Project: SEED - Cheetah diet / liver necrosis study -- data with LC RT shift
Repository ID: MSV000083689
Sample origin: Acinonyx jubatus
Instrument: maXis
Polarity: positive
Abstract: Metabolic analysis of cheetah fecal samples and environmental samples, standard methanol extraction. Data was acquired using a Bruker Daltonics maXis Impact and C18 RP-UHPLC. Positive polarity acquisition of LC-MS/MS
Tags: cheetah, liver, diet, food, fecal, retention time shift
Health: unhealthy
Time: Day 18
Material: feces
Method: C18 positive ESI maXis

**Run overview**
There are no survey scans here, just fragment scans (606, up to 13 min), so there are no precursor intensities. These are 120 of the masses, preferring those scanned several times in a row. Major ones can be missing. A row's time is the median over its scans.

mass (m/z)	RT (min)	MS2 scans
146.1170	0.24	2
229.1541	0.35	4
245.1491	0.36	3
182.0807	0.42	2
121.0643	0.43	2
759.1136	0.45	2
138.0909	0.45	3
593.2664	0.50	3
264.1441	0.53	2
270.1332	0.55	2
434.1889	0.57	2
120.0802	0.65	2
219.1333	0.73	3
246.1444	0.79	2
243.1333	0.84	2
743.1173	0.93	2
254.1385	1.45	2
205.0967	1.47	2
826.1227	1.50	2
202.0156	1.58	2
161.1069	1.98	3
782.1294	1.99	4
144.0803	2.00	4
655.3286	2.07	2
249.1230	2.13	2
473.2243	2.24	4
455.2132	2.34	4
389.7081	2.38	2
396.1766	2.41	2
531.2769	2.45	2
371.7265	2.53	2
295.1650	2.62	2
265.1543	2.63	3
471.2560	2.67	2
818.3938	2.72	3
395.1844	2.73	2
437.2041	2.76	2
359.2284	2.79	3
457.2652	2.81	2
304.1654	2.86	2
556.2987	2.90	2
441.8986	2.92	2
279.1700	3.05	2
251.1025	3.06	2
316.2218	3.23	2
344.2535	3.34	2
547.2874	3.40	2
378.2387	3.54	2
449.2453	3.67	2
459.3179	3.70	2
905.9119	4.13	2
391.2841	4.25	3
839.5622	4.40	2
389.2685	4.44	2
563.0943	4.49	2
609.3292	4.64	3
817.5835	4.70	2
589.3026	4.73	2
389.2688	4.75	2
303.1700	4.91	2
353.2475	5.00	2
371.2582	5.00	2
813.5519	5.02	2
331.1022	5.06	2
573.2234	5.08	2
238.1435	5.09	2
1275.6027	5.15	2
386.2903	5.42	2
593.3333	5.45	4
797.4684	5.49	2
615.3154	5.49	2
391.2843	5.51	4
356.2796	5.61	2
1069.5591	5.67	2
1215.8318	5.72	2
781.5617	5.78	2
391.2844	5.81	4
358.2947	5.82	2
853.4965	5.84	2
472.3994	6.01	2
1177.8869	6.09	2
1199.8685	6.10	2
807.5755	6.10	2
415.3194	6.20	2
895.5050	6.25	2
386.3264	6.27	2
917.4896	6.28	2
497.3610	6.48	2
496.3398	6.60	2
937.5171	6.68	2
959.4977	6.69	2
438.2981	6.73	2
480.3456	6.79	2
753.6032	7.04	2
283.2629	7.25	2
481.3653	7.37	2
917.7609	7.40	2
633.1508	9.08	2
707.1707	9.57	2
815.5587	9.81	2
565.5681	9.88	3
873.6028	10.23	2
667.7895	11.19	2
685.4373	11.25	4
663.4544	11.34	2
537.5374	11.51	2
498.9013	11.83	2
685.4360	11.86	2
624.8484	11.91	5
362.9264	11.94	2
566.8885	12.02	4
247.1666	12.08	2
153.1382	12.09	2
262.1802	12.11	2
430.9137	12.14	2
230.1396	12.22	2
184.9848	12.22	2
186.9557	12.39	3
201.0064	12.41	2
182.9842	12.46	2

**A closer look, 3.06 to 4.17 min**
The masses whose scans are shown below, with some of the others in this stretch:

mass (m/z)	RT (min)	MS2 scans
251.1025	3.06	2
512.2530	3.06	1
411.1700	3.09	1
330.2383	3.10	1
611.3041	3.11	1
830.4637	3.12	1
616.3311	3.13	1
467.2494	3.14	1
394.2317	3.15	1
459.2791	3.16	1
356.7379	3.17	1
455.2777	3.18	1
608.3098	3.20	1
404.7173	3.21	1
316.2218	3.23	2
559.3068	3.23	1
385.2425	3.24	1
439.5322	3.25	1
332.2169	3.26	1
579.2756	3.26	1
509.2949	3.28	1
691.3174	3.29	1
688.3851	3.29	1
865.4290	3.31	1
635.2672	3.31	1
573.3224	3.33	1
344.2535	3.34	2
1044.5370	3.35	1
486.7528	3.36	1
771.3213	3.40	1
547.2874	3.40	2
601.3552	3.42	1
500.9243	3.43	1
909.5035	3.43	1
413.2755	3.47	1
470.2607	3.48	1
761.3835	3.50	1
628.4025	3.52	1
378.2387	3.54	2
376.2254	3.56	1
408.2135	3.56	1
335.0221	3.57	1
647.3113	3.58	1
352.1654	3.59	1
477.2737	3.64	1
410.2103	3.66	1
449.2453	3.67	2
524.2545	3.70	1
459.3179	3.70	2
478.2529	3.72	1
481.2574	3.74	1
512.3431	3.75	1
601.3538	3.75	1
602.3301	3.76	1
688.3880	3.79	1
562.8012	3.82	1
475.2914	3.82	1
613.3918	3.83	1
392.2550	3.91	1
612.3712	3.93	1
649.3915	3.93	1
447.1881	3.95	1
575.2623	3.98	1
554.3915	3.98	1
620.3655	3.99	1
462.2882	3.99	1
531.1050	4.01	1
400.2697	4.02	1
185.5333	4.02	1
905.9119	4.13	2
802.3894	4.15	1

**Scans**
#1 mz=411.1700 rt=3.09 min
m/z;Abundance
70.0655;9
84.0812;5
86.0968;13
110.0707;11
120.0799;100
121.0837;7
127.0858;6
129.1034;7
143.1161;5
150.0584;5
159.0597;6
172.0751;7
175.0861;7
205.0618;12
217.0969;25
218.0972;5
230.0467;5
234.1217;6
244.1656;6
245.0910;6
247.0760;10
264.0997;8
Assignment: Tentatively Phe-Asn-Met, CSCCC(NC(=O)C(CC(N)=O)NC(=O)C(N)Cc1ccccc1)C(=O)O or a related isomer (C18H26N4O5S, [M+H]+).
Assigned peaks: m/z 70.0655 C4H8N+; m/z 84.0812 C5H10N+; m/z 86.0968 C5H12N+; m/z 110.0707 C5H8N3+; m/z 120.0799 C8H10N+; m/z 127.0858 C6H11N2O+; m/z 150.0584 C5H12NO2S+; m/z 172.0751 C11H10NO+; m/z 175.0861 C10H11N2O+; m/z 205.0618 C13H7N3+•; m/z 217.0969 C12H13N2O2+; m/z 230.0467 C9H12NO4S+; m/z 234.1217 C12H16N3O2+; m/z 244.1656 C11H22N3O3+

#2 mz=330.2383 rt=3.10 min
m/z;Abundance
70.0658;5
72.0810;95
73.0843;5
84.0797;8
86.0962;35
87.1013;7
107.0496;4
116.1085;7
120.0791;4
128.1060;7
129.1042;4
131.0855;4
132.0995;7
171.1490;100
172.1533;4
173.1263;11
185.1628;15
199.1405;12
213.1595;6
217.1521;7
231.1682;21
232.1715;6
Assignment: Ion C16H32N3O4+, likely [M+H]+ of C16H31N3O4; structure open.
Chance of each structure for C16H31N3O4 [M+H]+: Val-Val-Leu, CC(C)CC(NC(=O)C(NC(=O)C(N)C(C)C)C(C)C)C(=O)O, p=29%; Val-Val-Ile, CCC(C)C(NC(=O)C(NC(=O)C(N)C(C)C)C(C)C)C(=O)O, p=18%; other, p=53%
Assigned peaks: m/z 70.0658 C4H8N+; m/z 72.0810 C4H10N+; m/z 84.0797 C5H10N+; m/z 86.0962 C5H12N+; m/z 128.1060 C7H14NO+; m/z 171.1490 C9H19N2O+; m/z 213.1595 C11H21N2O2+; m/z 231.1682 C11H23N2O3+ (C5H9NO lost)

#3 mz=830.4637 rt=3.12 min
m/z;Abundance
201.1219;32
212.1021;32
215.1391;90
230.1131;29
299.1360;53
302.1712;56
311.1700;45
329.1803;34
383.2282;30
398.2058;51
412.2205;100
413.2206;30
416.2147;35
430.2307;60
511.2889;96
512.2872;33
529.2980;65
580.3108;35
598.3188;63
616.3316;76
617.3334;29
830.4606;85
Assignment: Unknown.

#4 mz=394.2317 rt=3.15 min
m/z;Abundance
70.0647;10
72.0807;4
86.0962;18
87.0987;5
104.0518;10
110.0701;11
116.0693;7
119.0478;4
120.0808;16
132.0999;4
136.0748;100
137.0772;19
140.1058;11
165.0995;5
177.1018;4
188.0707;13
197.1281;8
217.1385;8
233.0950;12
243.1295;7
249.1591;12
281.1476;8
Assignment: Ion C20H32N3O5+, likely [M+H]+ of C20H31N3O5; structure open.
Chance of each structure for C20H31N3O5 [M+H]+: Leu-Tyr-Val, CC(C)CC(N)C(=O)NC(Cc1ccc(O)cc1)C(=O)NC(C(=O)O)C(C)C, p=6%; Tyr-Ile-Val, CCC(C)C(NC(=O)C(N)Cc1ccc(O)cc1)C(=O)NC(C(=O)O)C(C)C, p=4%; other, p=90%
Assigned peaks: m/z 70.0647 C4H8N+; m/z 72.0807 C4H10N+; m/z 86.0962 C5H12N+; m/z 110.0701 C5H8N3+; m/z 116.0693 C5H10NO2+; m/z 120.0808 C8H10N+; m/z 136.0748 C8H10NO+; m/z 140.1058 C8H14NO+; m/z 177.1018 C10H13N2O+; m/z 188.0707 C11H10NO2+; m/z 197.1281 C10H17N2O2+; m/z 233.0950 C17H13O+; m/z 249.1591 C14H21N2O2+; m/z 281.1476 C14H21N2O4+

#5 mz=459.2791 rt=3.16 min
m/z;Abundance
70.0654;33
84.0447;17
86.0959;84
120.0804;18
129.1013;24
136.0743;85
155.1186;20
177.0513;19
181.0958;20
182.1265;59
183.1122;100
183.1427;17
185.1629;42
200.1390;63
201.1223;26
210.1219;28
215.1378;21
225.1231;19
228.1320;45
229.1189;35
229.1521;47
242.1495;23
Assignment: Fragments with one fitting formula: 120.0804 C8H10N+, 86.0959 C5H12N+, 84.0447 C4H6NO+, 70.0654 C4H8N+.

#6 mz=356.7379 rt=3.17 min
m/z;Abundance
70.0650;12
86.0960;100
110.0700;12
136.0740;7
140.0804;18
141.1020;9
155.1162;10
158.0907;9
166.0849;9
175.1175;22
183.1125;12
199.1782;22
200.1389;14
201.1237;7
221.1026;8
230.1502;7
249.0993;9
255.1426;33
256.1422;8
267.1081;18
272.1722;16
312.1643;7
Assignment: Fragments with one fitting formula: 141.1020 C7H13N2O+, 110.0700 C5H8N3+, 86.0960 C5H12N+, 70.0650 C4H8N+.

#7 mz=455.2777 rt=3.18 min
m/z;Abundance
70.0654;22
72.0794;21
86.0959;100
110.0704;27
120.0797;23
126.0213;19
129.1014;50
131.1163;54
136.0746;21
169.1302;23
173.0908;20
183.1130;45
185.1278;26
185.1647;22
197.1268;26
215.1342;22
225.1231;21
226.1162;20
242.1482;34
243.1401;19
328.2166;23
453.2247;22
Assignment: Fragments with one fitting formula: 173.0908 C7H13N2O3+, 120.0797 C8H10N+, 110.0704 C5H8N3+, 86.0959 C5H12N+, 70.0654 C4H8N+.

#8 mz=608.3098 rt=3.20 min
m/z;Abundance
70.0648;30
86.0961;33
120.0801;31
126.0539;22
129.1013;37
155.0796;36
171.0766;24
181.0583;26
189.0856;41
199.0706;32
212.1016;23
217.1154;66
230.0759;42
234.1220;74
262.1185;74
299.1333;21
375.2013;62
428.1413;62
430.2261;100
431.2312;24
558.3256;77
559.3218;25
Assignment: Fragments with one fitting formula: 120.0801 C8H10N+, 86.0961 C5H12N+, 70.0648 C4H8N+.

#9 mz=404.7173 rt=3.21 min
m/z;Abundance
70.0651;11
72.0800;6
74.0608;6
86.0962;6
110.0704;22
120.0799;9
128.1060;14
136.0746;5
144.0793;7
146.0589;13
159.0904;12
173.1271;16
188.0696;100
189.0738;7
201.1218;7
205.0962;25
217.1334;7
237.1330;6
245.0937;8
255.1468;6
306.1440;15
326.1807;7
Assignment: Fragments with one fitting formula: 159.0904 C10H11N2+, 120.0799 C8H10N+, 110.0704 C5H8N3+, 86.0962 C5H12N+, 74.0608 C3H8NO+, 72.0800 C4H10N+, 70.0651 C4H8N+.

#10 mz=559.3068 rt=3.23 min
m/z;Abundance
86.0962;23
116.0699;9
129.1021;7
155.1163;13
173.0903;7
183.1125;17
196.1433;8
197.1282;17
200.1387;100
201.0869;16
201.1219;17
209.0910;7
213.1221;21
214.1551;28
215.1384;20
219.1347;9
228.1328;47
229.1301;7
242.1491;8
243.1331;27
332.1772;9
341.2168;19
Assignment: Ion C24H43N6O9+, likely [M+H]+ of C24H42N6O9; structure open.
Assigned peaks: m/z 86.0962 C5H12N+; m/z 116.0699 C5H10NO2+; m/z 129.1021 C6H13N2O+; m/z 183.1125 C9H15N2O2+; m/z 196.1433 C10H18N3O+; m/z 197.1282 C10H17N2O2+; m/z 200.1387 C9H18N3O2+; m/z 201.1219 C9H17N2O3+; m/z 209.0910 C10H13N2O3+; m/z 213.1221 C10H17N2O3+; m/z 214.1551 C10H20N3O2+; m/z 215.1384 C10H19N2O3+; m/z 219.1347 C10H15N6+; m/z 228.1328 C10H18N3O3+; m/z 242.1491 C11H20N3O3+; m/z 332.1772 C9H26N5O8+

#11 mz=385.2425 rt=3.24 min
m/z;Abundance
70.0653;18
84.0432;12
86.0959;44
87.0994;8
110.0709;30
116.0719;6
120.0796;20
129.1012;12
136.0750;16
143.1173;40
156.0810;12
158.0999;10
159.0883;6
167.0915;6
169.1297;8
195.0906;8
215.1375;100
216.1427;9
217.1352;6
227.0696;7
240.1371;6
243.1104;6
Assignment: Ion C18H33N4O5+, likely [M+H]+ of C18H32N4O5; structure open. This scan alone may not settle the call.
Assigned peaks: m/z 70.0653 C4H8N+; m/z 86.0959 C5H12N+; m/z 110.0709 C5H8N3+; m/z 120.0796 C8H10N+; m/z 129.1012 C6H13N2O+; m/z 136.0750 C8H10NO+; m/z 143.1173 C7H15N2O+; m/z 156.0810 C11H10N+; m/z 195.0906 C13H11N2+; m/z 215.1375 C10H19N2O3+; m/z 240.1371 C16H18NO+

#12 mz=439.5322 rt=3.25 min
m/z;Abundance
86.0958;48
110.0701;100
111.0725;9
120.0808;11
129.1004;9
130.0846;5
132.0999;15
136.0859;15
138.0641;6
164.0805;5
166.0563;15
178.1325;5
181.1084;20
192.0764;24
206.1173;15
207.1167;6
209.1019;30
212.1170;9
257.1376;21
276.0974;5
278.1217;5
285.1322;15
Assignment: Fragments with one fitting formula: 136.0859 C7H10N3+, 120.0808 C8H10N+, 110.0701 C5H8N3+, 86.0958 C5H12N+.

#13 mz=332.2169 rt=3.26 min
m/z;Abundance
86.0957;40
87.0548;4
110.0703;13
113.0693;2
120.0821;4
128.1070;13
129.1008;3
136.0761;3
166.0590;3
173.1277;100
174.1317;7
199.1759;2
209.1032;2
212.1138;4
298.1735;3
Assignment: Ion C15H30N3O5+, likely [M+H]+ of C15H29N3O5; structure open.
Chance of each structure for C15H29N3O5 [M+H]+: Ser-Ile-Ile, CCC(C)C(NC(=O)C(NC(=O)C(N)CO)C(C)CC)C(=O)O, p=16%; Ser-Ile-Leu, CCC(C)C(NC(=O)C(N)CO)C(=O)NC(CC(C)C)C(=O)O, p=10%; Ser-Leu-Leu, CC(C)CC(NC(=O)C(CC(C)C)NC(=O)C(N)CO)C(=O)O, p=4%; Ser-Leu-Ile, CCC(C)C(NC(=O)C(CC(C)C)NC(=O)C(N)CO)C(=O)O, p=4%; other, p=66%
Assigned peaks: m/z 86.0957 C5H12N+; m/z 110.0703 C5H8N3+; m/z 128.1070 C7H14NO+; m/z 173.1277 C8H17N2O2+

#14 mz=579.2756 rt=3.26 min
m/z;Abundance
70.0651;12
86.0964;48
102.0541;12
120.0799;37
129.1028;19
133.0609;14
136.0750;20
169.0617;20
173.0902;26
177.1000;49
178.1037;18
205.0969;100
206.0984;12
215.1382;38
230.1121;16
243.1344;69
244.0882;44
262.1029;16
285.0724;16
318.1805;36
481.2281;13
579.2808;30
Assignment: Fragments with one fitting formula: 129.1028 C6H13N2O+, 120.0799 C8H10N+, 102.0541 C4H8NO2+, 86.0964 C5H12N+, 70.0651 C4H8N+.

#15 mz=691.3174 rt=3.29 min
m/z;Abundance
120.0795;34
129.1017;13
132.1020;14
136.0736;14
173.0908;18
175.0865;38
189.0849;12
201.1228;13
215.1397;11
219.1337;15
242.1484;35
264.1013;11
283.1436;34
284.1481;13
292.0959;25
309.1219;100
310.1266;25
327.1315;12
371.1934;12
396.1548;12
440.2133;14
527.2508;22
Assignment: Tentative composition C33H47N4O12+. This scan alone may not settle the call.
Assigned peaks: m/z 120.0795 C8H10N+; m/z 129.1017 C6H13N2O+; m/z 132.1020 C6H14NO2+; m/z 136.0736 C6H8N4+•; m/z 173.0908 C7H13N2O3+; m/z 175.0865 C10H11N2O+; m/z 201.1228 C9H17N2O3+; m/z 219.1337 C9H19N2O4+; m/z 242.1484 C11H20N3O3+; m/z 264.1013 C17H14NO2+; m/z 283.1436 C17H19N2O2+; m/z 292.0959 C18H14NO3+; m/z 309.1219 C18H17N2O3+; m/z 327.1315 C18H19N2O4+; m/z 396.1548 C21H22N3O5+

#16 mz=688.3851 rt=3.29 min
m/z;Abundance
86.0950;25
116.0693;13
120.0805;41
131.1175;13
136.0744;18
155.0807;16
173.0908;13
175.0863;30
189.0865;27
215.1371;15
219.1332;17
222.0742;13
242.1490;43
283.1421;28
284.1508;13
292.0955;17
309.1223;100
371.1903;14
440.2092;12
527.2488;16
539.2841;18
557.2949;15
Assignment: Tentative composition C30H54N7O11+.
Assigned peaks: m/z 120.0805 C8H10N+; m/z 131.1175 C6H15N2O+; m/z 136.0744 C8H10NO+; m/z 155.0807 C7H11N2O2+; m/z 173.0908 C7H13N2O3+; m/z 175.0863 C10H11N2O+; m/z 189.0865 C7H13N2O4+; m/z 219.1332 C9H19N2O4+; m/z 242.1490 C11H20N3O3+; m/z 284.1508 C15H18N5O+; m/z 292.0955 C18H14NO3+; m/z 309.1223 C18H17N2O3+

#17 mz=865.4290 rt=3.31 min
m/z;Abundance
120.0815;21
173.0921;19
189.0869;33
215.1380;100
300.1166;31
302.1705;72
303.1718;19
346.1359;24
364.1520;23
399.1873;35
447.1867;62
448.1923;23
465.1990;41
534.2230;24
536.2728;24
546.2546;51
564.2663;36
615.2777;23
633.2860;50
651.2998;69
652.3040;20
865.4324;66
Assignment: Tentative composition C39H61N8O14+.
Assigned peaks: m/z 173.0921 C7H13N2O3+; m/z 215.1380 C10H19N2O3+; m/z 346.1359 C12H20N5O7+; m/z 534.2230 C17H36N5O14+; m/z 865.4324 C39H61N8O14+ precursor

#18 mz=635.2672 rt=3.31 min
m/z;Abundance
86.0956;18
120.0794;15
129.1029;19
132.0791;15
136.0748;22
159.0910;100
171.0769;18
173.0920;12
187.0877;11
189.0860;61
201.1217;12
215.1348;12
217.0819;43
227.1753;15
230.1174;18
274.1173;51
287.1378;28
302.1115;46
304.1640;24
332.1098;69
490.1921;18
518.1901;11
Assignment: Fragments with one fitting formula: 159.0910 C10H11N2+, 86.0956 C5H12N+.

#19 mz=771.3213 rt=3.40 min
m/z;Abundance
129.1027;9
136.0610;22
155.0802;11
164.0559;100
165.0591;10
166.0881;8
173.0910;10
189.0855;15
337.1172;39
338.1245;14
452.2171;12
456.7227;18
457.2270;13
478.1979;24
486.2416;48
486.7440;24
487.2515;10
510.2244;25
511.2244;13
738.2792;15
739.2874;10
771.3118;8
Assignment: Fragments with one fitting formula: 173.0910 C7H13N2O3+, 129.1027 C6H13N2O+.

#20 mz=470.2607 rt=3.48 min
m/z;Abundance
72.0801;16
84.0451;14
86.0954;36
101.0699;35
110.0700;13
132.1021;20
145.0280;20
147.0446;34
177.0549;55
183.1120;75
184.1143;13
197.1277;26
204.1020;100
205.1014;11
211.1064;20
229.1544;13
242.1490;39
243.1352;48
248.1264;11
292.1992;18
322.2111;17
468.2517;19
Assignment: Ion C21H36N5O7+, likely [M+H]+ of C21H35N5O7; structure open. This scan alone may not settle the call.
Chance of each structure for C21H35N5O7 [M+H]+: CC(C)CC(NC(=O)C(CCC(N)=O)NC(=O)C(NC(=O)C1CCC(=O)N1)C(C)C)C(=O)O (in silico), p=6%; CCC(C)C(NC(=O)C(CCC(N)=O)NC(=O)C(NC(=O)C1CCC(=O)N1)C(C)C)C(=O)O (in silico), p=5%; other, p=89%
Assigned peaks: m/z 72.0801 C4H10N+; m/z 84.0451 C4H6NO+; m/z 86.0954 C5H12N+; m/z 101.0699 C4H9N2O+; m/z 110.0700 C5H8N3+; m/z 132.1021 C6H14NO2+; m/z 145.0280 C9H5O2+; m/z 177.0549 C10H9O3+; m/z 183.1120 C9H15N2O2+; m/z 197.1277 C10H17N2O2+; m/z 204.1020 C12H14NO2+; m/z 205.1014 C16H13+; m/z 211.1064 C10H15N2O3+; m/z 229.1544 C11H21N2O3+; m/z 242.1490 C11H20N3O3+; m/z 243.1352 C14H17N3O+•; m/z 248.1264 C14H18NO3+; m/z 322.2111 C17H28N3O3+

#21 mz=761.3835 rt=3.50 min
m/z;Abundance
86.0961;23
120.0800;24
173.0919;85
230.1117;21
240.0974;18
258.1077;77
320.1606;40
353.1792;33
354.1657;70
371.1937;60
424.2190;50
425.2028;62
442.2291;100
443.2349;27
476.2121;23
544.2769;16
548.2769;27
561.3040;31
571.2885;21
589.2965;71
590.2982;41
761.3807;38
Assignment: Ion C35H53N8O11+, likely [M+H]+ of C35H52N8O11; structure open. Likely class: Polypeptides.
Assigned peaks: m/z 86.0961 C5H12N+; m/z 120.0800 C8H10N+; m/z 173.0919 C7H13N2O3+; m/z 761.3807 C35H53N8O11+ precursor

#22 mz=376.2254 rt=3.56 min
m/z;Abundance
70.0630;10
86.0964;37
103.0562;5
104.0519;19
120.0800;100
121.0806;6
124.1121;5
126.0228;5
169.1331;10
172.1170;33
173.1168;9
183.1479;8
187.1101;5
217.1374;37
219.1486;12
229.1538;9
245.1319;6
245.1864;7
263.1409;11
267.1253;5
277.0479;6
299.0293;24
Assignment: Fragments with one fitting formula: 120.0800 C8H10N+, 86.0964 C5H12N+.

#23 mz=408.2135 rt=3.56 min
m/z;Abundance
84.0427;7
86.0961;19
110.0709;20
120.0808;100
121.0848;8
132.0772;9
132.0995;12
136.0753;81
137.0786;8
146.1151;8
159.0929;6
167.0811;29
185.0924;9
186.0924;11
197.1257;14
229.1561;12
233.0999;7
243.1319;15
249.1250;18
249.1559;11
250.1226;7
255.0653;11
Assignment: Ion C20H30N3O6+, likely [M+H]+ of C20H29N3O6; structure open.
Assigned peaks: m/z 86.0961 C5H12N+; m/z 110.0709 C5H8N3+; m/z 120.0808 C8H10N+; m/z 132.0772 C4H10N3O2+; m/z 136.0753 C8H10NO+; m/z 167.0811 C8H11N2O2+; m/z 185.0924 C8H13N2O3+; m/z 229.1561 C14H19N3+•; m/z 243.1319 C11H19N2O4+; m/z 250.1226 C17H16NO+

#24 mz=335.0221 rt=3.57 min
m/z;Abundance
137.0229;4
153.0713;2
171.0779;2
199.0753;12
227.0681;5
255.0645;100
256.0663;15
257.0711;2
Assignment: Ion C15H11O7S+, likely [M+H]+ of C15H10O7S; structure open. This scan alone may not settle the call.
Chance of each structure for C15H10O7S [M+H]+: Daidzein 4'-sulfate, O=c1c(-c2ccc(OS(=O)(=O)O)cc2)coc2cc(O)ccc12, p=17%; [3-(4-hydroxyphenyl)-4-oxochromen-7-yl] hydrogen sulfate, O=c1c(-c2ccc(O)cc2)coc2cc(OS(=O)(=O)O)ccc12, p=6%; other, p=77%
Assigned peaks: m/z 137.0229 C7H5O3+; m/z 199.0753 C13H11O2+; m/z 255.0645 C15H11O4+ (SO3 lost)

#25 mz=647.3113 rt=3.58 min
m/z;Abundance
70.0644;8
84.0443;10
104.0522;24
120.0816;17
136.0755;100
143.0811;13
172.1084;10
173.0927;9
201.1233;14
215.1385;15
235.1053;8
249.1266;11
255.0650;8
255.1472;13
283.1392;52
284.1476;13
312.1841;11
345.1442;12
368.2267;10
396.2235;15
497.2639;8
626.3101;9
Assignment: Fragments with one fitting formula: 143.0811 C6H11N2O2+, 136.0755 C8H10NO+, 84.0443 C4H6NO+, 70.0644 C4H8N+.

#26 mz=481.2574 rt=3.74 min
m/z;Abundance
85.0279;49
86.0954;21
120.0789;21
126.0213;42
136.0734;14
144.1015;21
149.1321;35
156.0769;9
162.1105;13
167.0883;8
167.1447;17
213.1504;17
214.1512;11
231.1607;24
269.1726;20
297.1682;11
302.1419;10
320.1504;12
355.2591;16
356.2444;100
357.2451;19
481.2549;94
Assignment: Ion C21H41N2O8S+, likely [M+H]+ of C21H40N2O8S; structure open.
Chance of each structure for C21H40N2O8S [M+H]+: C[N+](C)(C)CC(CC(=O)[O-])OC(=O)CCCCCCCCCCC(=O)NCCS(=O)(=O)O (in silico), p=22%; other, p=78%
Assigned peaks: m/z 85.0279 C4H5O2+; m/z 86.0954 C5H12N+; m/z 126.0213 C2H8NO3S+; m/z 144.1015 C7H14NO2+; m/z 149.1321 C11H17+; m/z 167.0883 C10H15S+; m/z 213.1504 C15H19N+•; m/z 231.1607 C15H21NO+•; m/z 269.1726 C15H25O4+; m/z 297.1682 C16H25O5+; m/z 302.1419 C14H24NO4S+; m/z 320.1504 C14H26NO5S+; m/z 355.2591 C19H35N2O4+; m/z 481.2549 C21H41N2O8S+ precursor

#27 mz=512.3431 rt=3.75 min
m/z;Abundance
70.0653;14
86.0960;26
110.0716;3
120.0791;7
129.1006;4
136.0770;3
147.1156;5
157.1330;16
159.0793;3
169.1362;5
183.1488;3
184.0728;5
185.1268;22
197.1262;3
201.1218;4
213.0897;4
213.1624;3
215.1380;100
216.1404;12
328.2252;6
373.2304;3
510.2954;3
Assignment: Ion C25H46N5O6+, likely [M+H]+ of C25H45N5O6; structure open.
Chance of each structure for C25H45N5O6 [M+H]+: CCC(C)C(NC(=O)C(C)N)C(=O)NC(CC(C)C)C(=O)N1CCCC1C(=O)NC(C(=O)O)C(C)C (in silico), p=4%; CC(C)CC(NC(=O)C(C)N)C(=O)NC(CC(C)C)C(=O)N1CCCC1C(=O)NC(C(=O)O)C(C)C (in silico), p=4%; CCC(C)C(NC(=O)C(C)N)C(=O)NC(C(=O)N1CCCC1C(=O)NC(C(=O)O)C(C)C)C(C)CC (in silico), p=3%; other, p=89%
Assigned peaks: m/z 70.0653 C4H8N+; m/z 86.0960 C5H12N+; m/z 147.1156 C11H15+; m/z 157.1330 C8H17N2O+; m/z 201.1218 C9H17N2O3+; m/z 215.1380 C10H19N2O3+

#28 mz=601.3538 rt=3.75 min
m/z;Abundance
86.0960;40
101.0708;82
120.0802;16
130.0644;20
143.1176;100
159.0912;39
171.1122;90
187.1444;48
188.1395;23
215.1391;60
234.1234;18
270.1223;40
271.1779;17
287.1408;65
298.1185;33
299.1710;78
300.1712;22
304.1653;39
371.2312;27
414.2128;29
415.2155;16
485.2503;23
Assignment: Ion C27H49N6O9+, likely [M+H]+ of C27H48N6O9; structure open. This scan alone may not settle the call.
Assigned peaks: m/z 86.0960 C5H12N+; m/z 101.0708 C4H9N2O+; m/z 120.0802 C8H10N+; m/z 130.0644 C9H8N+; m/z 143.1176 C7H15N2O+; m/z 159.0912 C10H11N2+; m/z 171.1122 C8H15N2O2+; m/z 187.1444 C9H19N2O2+; m/z 188.1395 C8H18N3O2+; m/z 215.1391 C10H19N2O3+; m/z 234.1234 C12H16N3O2+; m/z 270.1223 C15H16N3O2+; m/z 298.1185 C16H16N3O3+; m/z 299.1710 C13H23N4O4+; m/z 304.1653 C16H22N3O3+; m/z 371.2312 C19H33NO6+•; m/z 414.2128 C20H32NO8+

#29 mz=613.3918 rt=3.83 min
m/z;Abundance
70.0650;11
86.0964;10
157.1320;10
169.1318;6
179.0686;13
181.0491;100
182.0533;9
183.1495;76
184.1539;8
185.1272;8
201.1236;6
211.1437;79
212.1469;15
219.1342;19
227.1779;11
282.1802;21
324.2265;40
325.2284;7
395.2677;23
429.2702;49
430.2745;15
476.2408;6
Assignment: Fragments with one fitting formula: 86.0964 C5H12N+, 70.0650 C4H8N+.

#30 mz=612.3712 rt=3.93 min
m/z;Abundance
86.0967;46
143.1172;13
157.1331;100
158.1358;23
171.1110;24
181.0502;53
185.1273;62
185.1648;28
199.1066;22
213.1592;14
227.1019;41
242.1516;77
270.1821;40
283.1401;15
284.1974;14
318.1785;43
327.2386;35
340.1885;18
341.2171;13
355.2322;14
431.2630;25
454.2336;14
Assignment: Fragments with one fitting formula: 86.0967 C5H12N+.

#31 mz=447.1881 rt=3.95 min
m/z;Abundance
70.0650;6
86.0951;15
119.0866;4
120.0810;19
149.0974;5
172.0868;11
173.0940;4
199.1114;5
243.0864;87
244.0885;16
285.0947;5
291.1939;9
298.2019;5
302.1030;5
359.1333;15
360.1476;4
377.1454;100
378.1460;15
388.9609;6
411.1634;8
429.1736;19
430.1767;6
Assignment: Ion C21H27N4O7+, likely [M+H]+ of C21H26N4O7; structure open.
Chance of each structure for C21H26N4O7 [M+H]+: CCCC(=O)OCC(O)C(O)C(O)Cn1c2nc(=O)[nH]c(=O)c-2nc2cc(C)c(C)cc21, p=44%; CCCC(=O)OC(Cn1c2nc(=O)[nH]c(=O)c-2nc2cc(C)c(C)cc21)C(O)C(O)CO, p=15%; other, p=41%
Assigned peaks: m/z 70.0650 C4H8N+; m/z 120.0810 C8H10N+; m/z 172.0868 C10H10N3+; m/z 199.1114 C14H15O+; m/z 291.1939 C18H27O3+; m/z 302.1030 C16H16NO5+; m/z 359.1333 C17H19N4O5+ (C4H8O2 lost); m/z 377.1454 C17H21N4O6+ (C4H6O lost); m/z 411.1634 C21H23N4O5+ (2 H2O lost); m/z 429.1736 C21H25N4O6+ (H2O lost)

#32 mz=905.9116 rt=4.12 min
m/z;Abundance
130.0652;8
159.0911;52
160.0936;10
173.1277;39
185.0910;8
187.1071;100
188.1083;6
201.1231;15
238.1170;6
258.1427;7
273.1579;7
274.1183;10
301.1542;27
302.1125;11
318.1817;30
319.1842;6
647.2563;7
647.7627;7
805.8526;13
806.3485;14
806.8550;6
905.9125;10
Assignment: Fragments with one fitting formula: 159.0911 C10H11N2+, 130.0652 C9H8N+.

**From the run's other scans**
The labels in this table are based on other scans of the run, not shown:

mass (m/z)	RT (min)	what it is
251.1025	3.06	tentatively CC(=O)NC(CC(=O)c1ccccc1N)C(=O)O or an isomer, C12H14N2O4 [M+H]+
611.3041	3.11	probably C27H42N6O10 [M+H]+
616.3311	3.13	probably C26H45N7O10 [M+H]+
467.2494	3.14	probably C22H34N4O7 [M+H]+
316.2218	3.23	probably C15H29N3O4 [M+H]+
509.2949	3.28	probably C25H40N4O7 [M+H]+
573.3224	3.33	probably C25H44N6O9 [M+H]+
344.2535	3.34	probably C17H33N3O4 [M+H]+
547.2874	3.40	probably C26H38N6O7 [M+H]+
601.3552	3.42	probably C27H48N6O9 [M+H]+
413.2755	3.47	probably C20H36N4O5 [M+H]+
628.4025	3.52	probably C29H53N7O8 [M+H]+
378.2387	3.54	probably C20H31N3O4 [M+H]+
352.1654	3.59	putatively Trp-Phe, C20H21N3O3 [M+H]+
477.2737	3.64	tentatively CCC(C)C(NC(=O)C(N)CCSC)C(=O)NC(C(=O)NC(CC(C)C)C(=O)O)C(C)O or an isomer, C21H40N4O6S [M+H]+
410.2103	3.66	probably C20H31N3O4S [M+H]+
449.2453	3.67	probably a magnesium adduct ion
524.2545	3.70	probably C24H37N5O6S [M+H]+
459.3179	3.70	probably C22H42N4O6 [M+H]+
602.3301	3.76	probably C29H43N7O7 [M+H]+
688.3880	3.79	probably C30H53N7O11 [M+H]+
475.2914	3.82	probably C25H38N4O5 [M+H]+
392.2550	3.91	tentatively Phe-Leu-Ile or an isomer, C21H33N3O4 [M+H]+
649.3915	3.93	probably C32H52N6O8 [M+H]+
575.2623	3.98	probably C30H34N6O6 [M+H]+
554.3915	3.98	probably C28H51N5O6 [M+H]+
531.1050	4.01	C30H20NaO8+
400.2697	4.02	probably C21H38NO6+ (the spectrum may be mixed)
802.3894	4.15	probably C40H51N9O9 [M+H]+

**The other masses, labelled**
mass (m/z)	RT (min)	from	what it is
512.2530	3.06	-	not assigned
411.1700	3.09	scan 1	tentatively Phe-Asn-Met or an isomer, C18H26N4O5S [M+H]+
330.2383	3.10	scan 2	probably C16H31N3O4 [M+H]+
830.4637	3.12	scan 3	not assigned
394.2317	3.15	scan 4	probably C20H31N3O5 [M+H]+
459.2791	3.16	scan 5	not assigned
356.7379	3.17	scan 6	not assigned
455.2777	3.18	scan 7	not assigned
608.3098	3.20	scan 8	not assigned
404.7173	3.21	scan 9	not assigned
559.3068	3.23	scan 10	probably C24H42N6O9 [M+H]+
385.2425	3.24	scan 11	probably C18H32N4O5 [M+H]+
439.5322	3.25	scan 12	not assigned
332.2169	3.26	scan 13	probably C15H29N3O5 [M+H]+
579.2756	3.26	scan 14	not assigned
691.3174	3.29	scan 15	tentatively C33H47N4O12+
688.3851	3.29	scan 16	tentatively C30H54N7O11+
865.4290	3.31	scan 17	tentatively C39H61N8O14+
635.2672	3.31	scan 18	not assigned
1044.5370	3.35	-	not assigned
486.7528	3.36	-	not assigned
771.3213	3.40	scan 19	not assigned
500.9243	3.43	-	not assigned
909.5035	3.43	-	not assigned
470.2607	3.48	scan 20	probably C21H35N5O7 [M+H]+
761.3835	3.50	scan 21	probably C35H52N8O11 [M+H]+
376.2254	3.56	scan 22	not assigned
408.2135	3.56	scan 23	probably C20H29N3O6 [M+H]+
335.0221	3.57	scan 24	probably C15H10O7S [M+H]+
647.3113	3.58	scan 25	not assigned
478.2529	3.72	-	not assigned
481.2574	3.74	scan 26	probably C21H40N2O8S [M+H]+
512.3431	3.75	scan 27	probably C25H45N5O6 [M+H]+
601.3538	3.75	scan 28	probably C27H48N6O9 [M+H]+
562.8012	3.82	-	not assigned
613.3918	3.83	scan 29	not assigned
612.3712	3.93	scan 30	not assigned
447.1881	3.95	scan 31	probably C21H26N4O7 [M+H]+
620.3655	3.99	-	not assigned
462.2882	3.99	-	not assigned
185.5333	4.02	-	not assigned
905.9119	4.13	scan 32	not assigned